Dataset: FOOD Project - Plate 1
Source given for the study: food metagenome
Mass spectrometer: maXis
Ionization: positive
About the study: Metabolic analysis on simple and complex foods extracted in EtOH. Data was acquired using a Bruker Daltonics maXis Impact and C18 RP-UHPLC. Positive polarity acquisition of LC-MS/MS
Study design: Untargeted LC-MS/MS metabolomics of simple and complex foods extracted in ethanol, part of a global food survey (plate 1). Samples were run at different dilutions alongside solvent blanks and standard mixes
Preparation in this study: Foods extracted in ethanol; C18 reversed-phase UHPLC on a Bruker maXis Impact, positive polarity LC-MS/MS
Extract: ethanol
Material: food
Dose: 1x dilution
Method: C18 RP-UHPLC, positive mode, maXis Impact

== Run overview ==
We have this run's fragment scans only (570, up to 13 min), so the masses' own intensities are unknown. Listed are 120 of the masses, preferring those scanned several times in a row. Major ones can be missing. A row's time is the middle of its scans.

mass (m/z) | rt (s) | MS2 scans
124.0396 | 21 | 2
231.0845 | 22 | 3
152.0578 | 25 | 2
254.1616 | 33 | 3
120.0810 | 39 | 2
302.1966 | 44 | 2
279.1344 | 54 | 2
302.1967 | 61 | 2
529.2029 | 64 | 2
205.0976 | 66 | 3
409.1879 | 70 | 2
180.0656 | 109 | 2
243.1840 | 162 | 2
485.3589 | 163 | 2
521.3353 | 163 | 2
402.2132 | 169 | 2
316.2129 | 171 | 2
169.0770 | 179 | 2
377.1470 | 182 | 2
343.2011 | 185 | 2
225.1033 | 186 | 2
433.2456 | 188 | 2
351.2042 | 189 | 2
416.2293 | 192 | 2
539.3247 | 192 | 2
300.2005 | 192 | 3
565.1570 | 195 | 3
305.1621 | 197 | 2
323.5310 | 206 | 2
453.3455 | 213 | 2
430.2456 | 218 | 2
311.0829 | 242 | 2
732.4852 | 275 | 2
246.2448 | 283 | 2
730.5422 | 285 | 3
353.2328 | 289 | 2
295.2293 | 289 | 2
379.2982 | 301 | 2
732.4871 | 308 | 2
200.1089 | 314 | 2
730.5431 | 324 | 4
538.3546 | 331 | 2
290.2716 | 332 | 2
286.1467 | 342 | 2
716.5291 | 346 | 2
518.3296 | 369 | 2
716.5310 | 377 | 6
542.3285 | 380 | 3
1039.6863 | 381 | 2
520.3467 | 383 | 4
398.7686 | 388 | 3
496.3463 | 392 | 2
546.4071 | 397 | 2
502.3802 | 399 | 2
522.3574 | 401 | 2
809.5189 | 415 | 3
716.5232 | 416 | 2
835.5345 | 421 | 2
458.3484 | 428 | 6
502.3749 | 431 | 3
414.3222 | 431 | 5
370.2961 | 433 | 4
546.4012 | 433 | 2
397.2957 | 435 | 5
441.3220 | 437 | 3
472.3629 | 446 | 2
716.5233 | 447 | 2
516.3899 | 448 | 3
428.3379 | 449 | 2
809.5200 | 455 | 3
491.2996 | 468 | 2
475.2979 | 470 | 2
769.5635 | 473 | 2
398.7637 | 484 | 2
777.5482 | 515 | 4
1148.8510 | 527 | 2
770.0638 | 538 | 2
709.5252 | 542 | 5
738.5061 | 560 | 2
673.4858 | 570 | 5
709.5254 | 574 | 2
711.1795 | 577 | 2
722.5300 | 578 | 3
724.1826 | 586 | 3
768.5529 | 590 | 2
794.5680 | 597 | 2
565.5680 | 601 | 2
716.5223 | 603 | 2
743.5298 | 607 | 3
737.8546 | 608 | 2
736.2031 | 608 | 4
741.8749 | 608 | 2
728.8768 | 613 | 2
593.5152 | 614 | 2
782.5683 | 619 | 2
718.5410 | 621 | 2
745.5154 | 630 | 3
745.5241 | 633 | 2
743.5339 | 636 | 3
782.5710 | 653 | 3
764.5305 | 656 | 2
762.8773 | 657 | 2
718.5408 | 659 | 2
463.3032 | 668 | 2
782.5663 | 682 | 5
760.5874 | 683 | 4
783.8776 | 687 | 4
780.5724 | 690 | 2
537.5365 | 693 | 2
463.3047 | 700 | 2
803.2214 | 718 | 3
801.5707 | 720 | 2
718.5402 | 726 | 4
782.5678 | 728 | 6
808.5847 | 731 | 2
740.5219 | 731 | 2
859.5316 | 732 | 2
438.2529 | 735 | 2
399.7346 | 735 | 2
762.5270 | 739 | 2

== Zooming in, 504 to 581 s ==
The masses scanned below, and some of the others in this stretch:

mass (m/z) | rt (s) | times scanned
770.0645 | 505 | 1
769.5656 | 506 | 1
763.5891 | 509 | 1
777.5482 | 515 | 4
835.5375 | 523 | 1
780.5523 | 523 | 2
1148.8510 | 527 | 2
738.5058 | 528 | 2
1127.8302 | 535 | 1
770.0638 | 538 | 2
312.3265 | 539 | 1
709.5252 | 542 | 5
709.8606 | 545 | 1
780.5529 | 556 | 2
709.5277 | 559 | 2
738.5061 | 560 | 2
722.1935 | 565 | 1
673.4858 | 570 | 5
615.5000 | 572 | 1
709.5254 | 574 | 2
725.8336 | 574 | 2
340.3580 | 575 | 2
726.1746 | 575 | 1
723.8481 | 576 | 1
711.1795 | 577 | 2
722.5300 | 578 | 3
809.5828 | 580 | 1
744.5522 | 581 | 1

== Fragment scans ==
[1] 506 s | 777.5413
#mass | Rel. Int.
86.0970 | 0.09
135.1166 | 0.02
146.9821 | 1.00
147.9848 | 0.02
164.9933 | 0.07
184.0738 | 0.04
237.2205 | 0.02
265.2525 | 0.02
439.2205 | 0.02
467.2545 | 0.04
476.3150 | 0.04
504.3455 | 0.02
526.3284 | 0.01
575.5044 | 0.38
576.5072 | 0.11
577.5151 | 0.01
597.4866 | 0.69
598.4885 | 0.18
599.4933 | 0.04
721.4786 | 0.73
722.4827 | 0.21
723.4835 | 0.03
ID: Losses from the precursor: C4H8 to 721.4786. Small ions: 86.0970 C5H12N+.

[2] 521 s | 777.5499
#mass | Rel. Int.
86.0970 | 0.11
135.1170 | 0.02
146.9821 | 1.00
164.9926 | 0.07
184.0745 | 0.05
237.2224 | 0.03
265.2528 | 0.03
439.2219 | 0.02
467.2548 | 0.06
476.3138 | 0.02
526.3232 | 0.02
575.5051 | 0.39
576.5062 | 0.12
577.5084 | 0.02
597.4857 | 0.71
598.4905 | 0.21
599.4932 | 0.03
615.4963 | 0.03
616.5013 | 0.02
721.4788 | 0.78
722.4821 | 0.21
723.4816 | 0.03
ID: Losses from the precursor: C6H12O6 to 597.4857. Small ions: 86.0970 C5H12N+.

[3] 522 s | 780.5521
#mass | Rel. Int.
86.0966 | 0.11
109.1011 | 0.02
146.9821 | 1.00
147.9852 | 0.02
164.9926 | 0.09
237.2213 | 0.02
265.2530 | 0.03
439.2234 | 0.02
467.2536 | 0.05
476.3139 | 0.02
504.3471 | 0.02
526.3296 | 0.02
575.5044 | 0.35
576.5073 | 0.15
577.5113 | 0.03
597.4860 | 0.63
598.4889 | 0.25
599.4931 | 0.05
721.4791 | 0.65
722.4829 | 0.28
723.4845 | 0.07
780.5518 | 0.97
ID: C42H80NNaO8P+; most likely C42H80NO8P as [M+Na]+. No structure assigned. Confidence 0.74. Class: Glycerophospholipids.
Fragment ions:
- 86.0966 = C5H12N+
- 146.9821 = C2H5NaO4P+
- 164.9926 = C2H7NaO5P+
- 467.2536 = C23H41NaO6P+
- 721.4791 = C39H71NaO8P+ loss of C3H9N
- 780.5518 = C42H80NNaO8P+ precursor

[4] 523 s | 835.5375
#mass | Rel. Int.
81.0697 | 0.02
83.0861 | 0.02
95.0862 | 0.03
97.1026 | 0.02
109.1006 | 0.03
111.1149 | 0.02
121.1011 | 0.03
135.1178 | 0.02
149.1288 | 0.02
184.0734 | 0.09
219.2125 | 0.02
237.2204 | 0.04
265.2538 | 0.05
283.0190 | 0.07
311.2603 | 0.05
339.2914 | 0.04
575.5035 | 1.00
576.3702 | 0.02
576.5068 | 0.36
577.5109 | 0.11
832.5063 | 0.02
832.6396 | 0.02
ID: C43H80O13P+; most likely C43H79O13P as [M+H]+. No structure assigned. Confidence 0.91. Class: Glycerophospholipids.
Fragment ions:
- 265.2538 = C18H33O+
- 311.2603 = C19H35O3+
- 575.5035 = C37H67O4+

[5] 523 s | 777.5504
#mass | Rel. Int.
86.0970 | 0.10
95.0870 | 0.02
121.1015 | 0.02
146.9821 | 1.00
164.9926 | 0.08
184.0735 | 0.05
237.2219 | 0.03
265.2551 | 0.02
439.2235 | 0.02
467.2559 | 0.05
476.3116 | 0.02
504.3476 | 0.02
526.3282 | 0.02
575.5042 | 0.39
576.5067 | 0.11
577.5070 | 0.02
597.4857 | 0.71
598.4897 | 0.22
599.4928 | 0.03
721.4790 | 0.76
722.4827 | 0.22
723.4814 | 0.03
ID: Losses from the precursor: C6H12O6 to 597.4857. Small ions: 86.0970 C5H12N+.

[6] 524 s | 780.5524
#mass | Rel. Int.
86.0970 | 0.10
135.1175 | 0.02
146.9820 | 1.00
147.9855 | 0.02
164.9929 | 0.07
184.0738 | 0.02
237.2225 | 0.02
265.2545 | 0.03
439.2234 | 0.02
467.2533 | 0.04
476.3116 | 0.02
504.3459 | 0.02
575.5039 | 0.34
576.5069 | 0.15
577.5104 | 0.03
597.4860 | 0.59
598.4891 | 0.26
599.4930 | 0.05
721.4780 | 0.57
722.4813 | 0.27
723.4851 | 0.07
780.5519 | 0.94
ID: Ion formula C42H80NNaO8P+; adduct and structure open. Confidence 0.98. Class: Glycerophospholipids.
Fragment ions:
- 86.0970 = C5H12N+
- 146.9820 = C2H5NaO4P+
- 164.9929 = C2H7NaO5P+
- 467.2533 = C23H41NaO6P+
- 721.4780 = C39H71NaO8P+ loss of C3H9N
- 780.5519 = C42H80NNaO8P+ precursor

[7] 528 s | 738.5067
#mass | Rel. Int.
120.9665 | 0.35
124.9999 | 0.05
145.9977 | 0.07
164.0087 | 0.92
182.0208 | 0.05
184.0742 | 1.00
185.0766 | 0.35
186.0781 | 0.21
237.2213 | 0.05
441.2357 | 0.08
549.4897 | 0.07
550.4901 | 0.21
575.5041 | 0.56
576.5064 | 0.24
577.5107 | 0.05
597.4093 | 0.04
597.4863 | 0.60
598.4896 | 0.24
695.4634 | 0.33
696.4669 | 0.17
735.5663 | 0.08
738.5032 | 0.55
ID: Ion formula C39H74NNaO8P+; adduct and structure open. Confidence 0.95. Class: Glycerophospholipids.
Fragment ions:
- 145.9977 = C2H6NNaO3P+
- 164.0087 = C2H8NNaO4P+
- 237.2213 = C16H29O+
- 597.4093 = C37H58O4P+
- 597.4863 = C37H66NaO4+
- 695.4634 = C37H69NaO8P+ loss of C2H5N
- 738.5032 = C39H74NNaO8P+ precursor

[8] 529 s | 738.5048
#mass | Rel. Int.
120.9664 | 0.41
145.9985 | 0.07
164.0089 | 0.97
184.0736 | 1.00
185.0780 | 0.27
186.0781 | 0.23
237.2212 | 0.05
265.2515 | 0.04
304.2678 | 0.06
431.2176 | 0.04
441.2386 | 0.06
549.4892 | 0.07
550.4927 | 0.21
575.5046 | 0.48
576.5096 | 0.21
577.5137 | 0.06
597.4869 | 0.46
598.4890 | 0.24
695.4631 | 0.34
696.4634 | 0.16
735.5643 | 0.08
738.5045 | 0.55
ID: Ion formula C39H74NNaO8P+; adduct and structure open. Confidence 0.95. Class: Glycerophospholipids.
Fragment ions:
- 145.9985 = C2H6NNaO3P+
- 164.0089 = C2H8NNaO4P+
- 597.4869 = C37H66NaO4+
- 695.4631 = C37H69NaO8P+ loss of C2H5N
- 696.4634 = C36H68NNaO8P+ loss of C3H6
- 738.5045 = C39H74NNaO8P+ precursor

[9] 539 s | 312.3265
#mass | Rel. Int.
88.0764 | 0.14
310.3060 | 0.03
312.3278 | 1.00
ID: C20H42NO+; most likely C20H41NO as [M+H]+. No structure assigned. Confidence 0.88.
Fragment ions:
- 88.0764 = C4H10NO+
- 312.3278 = C20H42NO+ precursor
Possible structures for C20H41NO [M+H]+ (probability):
- 20% 4-hexadecylmorpholine, CCCCCCCCCCCCCCCCN1CCOCC1
- 80% none of these

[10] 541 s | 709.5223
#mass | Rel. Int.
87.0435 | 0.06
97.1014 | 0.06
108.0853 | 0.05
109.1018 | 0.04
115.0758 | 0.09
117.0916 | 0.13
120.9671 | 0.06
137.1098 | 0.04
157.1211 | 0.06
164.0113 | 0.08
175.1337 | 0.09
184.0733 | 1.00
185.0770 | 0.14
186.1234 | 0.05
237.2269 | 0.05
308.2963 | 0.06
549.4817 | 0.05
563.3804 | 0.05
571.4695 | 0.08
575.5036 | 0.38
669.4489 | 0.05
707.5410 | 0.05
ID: Small ions: 97.1014 C7H13+, 87.0435 C4H7O2+.

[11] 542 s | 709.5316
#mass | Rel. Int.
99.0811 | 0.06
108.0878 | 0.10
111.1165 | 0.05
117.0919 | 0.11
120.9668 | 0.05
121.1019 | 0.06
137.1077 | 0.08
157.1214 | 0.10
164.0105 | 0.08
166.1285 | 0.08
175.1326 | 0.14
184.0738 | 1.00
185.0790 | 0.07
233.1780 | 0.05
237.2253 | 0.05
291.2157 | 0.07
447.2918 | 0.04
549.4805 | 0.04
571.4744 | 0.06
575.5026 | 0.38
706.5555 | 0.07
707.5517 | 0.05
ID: Small ions: 137.1077 C8H13N2+, 121.1019 C9H13+, 117.0919 C6H13O2+, 99.0811 C6H11O+.

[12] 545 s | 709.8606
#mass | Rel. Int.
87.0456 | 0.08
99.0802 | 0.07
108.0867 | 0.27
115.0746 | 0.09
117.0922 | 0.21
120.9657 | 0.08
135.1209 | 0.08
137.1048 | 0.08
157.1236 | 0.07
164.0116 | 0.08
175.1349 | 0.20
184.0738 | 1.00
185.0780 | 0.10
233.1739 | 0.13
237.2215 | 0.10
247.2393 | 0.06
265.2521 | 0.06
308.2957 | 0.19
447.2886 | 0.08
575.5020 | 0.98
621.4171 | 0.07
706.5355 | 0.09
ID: Small ions: 157.1236 C9H17O2+, 117.0922 C6H13O2+.

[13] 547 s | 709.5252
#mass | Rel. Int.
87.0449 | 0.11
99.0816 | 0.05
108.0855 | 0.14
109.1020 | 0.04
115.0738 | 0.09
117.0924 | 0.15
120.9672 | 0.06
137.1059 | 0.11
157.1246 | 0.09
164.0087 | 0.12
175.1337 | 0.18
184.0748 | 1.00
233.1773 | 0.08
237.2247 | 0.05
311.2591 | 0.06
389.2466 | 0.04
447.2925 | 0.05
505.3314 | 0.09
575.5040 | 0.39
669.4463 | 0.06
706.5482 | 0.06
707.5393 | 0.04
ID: Small ions: 117.0924 C6H13O2+, 99.0816 C6H11O+, 87.0449 C4H7O2+.

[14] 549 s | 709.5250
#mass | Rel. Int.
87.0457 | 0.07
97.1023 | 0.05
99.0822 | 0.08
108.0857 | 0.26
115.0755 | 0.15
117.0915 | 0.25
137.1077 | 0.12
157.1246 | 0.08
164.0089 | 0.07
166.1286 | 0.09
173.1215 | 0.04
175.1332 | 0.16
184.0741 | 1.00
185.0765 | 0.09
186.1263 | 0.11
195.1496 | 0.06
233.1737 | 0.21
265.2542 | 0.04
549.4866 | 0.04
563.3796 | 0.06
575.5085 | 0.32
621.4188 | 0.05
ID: Small ions: 137.1077 C8H13N2+, 97.1023 C7H13+.

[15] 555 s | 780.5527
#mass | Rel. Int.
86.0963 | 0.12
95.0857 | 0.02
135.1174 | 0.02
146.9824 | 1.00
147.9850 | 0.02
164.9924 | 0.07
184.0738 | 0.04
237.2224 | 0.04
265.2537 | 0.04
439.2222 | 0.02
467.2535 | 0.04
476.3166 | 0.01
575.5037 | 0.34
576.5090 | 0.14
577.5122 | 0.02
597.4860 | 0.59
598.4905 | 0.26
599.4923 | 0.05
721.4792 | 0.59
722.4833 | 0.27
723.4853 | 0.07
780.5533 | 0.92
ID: C42H80NNaO8P+; most likely C42H80NO8P as [M+Na]+. No structure assigned. Confidence 0.74. Class: Glycerophospholipids.
Fragment ions:
- 86.0963 = C5H12N+
- 146.9824 = C2H5NaO4P+
- 164.9924 = C2H7NaO5P+
- 467.2535 = C23H41NaO6P+
- 721.4792 = C39H71NaO8P+ loss of C3H9N
- 780.5533 = C42H80NNaO8P+ precursor

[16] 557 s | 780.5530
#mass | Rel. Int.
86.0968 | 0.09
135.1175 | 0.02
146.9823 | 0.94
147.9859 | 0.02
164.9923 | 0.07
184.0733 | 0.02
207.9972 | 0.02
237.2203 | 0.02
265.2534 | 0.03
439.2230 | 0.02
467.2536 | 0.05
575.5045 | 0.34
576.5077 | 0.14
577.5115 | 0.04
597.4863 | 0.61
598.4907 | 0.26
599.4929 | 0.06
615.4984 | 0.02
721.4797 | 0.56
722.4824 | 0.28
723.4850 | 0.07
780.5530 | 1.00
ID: C42H80NNaO8P+; most likely C42H80NO8P as [M+Na]+. No structure assigned. Confidence 0.74. Class: Glycerophospholipids.
Fragment ions:
- 86.0968 = C5H12N+
- 146.9823 = C2H5NaO4P+
- 164.9923 = C2H7NaO5P+
- 467.2536 = C23H41NaO6P+
- 721.4797 = C39H71NaO8P+ loss of C3H9N
- 780.5530 = C42H80NNaO8P+ precursor

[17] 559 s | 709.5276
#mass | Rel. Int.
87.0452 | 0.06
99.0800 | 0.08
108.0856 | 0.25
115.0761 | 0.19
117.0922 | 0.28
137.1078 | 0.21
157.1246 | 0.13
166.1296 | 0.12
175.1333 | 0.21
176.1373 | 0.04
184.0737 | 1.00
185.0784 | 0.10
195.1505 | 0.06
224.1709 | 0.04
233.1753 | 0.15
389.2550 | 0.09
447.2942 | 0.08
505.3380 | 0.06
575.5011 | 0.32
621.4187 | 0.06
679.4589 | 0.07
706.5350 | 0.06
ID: Small ions: 137.1078 C8H13N2+, 117.0922 C6H13O2+, 115.0761 C6H11O2+, 87.0452 C4H7O2+.

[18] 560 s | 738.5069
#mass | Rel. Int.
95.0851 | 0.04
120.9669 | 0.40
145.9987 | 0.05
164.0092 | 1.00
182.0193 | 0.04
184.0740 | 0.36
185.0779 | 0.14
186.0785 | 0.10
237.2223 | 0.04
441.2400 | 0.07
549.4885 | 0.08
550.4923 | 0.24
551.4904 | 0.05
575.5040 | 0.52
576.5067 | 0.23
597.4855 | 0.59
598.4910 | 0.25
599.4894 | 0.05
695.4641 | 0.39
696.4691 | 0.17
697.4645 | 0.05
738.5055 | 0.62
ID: Ion formula C39H74NNaO8P+; adduct and structure open. Confidence 0.95. Class: Glycerophospholipids.
Fragment ions:
- 145.9987 = C2H6NNaO3P+
- 164.0092 = C2H8NNaO4P+
- 237.2223 = C16H29O+
- 597.4855 = C37H66NaO4+
- 695.4641 = C37H69NaO8P+ loss of C2H5N
- 738.5055 = C39H74NNaO8P+ precursor

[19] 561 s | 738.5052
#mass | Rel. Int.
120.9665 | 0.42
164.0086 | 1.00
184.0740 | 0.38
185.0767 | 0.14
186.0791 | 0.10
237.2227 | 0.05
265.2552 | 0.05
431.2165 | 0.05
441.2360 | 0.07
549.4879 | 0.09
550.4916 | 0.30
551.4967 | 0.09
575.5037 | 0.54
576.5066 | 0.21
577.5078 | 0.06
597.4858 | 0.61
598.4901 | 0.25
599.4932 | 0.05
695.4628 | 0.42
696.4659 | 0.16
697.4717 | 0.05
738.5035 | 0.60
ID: Ion formula C39H74NNaO8P+; adduct and structure open. Confidence 0.95. Class: Glycerophospholipids.
Fragment ions:
- 164.0086 = C2H8NNaO4P+
- 237.2227 = C16H29O+
- 431.2165 = C19H37NaO7P+
- 597.4858 = C37H66NaO4+
- 695.4628 = C37H69NaO8P+ loss of C2H5N
- 738.5035 = C39H74NNaO8P+ precursor

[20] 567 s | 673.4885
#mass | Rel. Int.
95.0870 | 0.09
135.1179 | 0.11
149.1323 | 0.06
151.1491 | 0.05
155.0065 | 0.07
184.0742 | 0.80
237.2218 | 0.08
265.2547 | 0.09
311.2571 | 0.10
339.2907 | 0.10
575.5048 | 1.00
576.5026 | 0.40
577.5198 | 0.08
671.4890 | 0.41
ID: Small ions: 151.1491 C11H19+, 149.1323 C11H17+, 135.1179 C10H15+.

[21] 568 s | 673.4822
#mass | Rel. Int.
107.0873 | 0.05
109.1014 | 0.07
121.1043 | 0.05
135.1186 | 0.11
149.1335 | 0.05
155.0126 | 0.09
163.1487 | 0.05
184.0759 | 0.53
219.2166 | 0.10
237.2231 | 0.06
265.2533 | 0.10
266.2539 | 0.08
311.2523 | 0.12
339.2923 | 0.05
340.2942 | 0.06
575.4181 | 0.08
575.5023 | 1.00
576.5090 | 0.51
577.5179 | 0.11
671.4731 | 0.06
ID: Losses from the precursor: H3PO4 to 575.5023. Small ions: 163.1487 C12H19+, 149.1335 C11H17+, 109.1014 C8H13+.

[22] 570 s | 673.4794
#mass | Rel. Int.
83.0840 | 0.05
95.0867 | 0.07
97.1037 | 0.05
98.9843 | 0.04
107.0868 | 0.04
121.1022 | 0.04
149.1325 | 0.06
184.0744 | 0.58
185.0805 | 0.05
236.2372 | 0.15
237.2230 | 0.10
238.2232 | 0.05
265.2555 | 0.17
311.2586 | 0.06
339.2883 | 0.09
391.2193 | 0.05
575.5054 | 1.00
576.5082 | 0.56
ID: Losses from the precursor: H3PO4 to 575.5054. Small ions: 149.1325 C11H17+, 95.0867 C7H11+.

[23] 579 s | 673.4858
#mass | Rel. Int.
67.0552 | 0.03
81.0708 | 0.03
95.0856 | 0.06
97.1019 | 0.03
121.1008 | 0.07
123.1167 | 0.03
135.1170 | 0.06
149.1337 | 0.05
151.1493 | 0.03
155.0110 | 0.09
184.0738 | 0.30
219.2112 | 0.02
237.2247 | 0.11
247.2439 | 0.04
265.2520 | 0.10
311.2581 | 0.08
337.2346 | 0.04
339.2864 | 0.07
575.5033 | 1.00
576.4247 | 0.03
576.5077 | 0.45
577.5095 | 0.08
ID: Small ions: 149.1337 C11H17+, 135.1170 C10H15+, 121.1008 C9H13+, 95.0856 C7H11+.

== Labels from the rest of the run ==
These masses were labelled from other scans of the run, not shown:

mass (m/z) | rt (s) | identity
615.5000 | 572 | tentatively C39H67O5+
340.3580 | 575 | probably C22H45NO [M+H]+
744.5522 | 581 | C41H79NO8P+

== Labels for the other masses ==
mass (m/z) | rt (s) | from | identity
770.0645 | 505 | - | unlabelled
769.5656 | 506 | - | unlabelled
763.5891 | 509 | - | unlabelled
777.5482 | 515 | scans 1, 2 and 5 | unlabelled
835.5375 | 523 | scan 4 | probably C43H79O13P [M+H]+
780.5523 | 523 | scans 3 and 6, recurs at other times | probably C42H80NO8P [M+Na]+ (perhaps background, or a peak's tail)
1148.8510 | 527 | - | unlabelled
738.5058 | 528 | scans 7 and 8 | C39H74NNaO8P+
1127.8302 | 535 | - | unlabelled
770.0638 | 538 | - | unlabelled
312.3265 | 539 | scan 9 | probably C20H41NO [M+H]+
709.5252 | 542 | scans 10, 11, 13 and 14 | unlabelled
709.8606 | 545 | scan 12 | unlabelled
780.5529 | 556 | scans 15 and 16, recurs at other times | probably C42H80NO8P [M+Na]+ (perhaps background, or a peak's tail)
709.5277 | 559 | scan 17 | unlabelled
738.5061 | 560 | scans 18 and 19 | C39H74NNaO8P+
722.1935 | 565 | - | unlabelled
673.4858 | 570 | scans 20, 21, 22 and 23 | unlabelled
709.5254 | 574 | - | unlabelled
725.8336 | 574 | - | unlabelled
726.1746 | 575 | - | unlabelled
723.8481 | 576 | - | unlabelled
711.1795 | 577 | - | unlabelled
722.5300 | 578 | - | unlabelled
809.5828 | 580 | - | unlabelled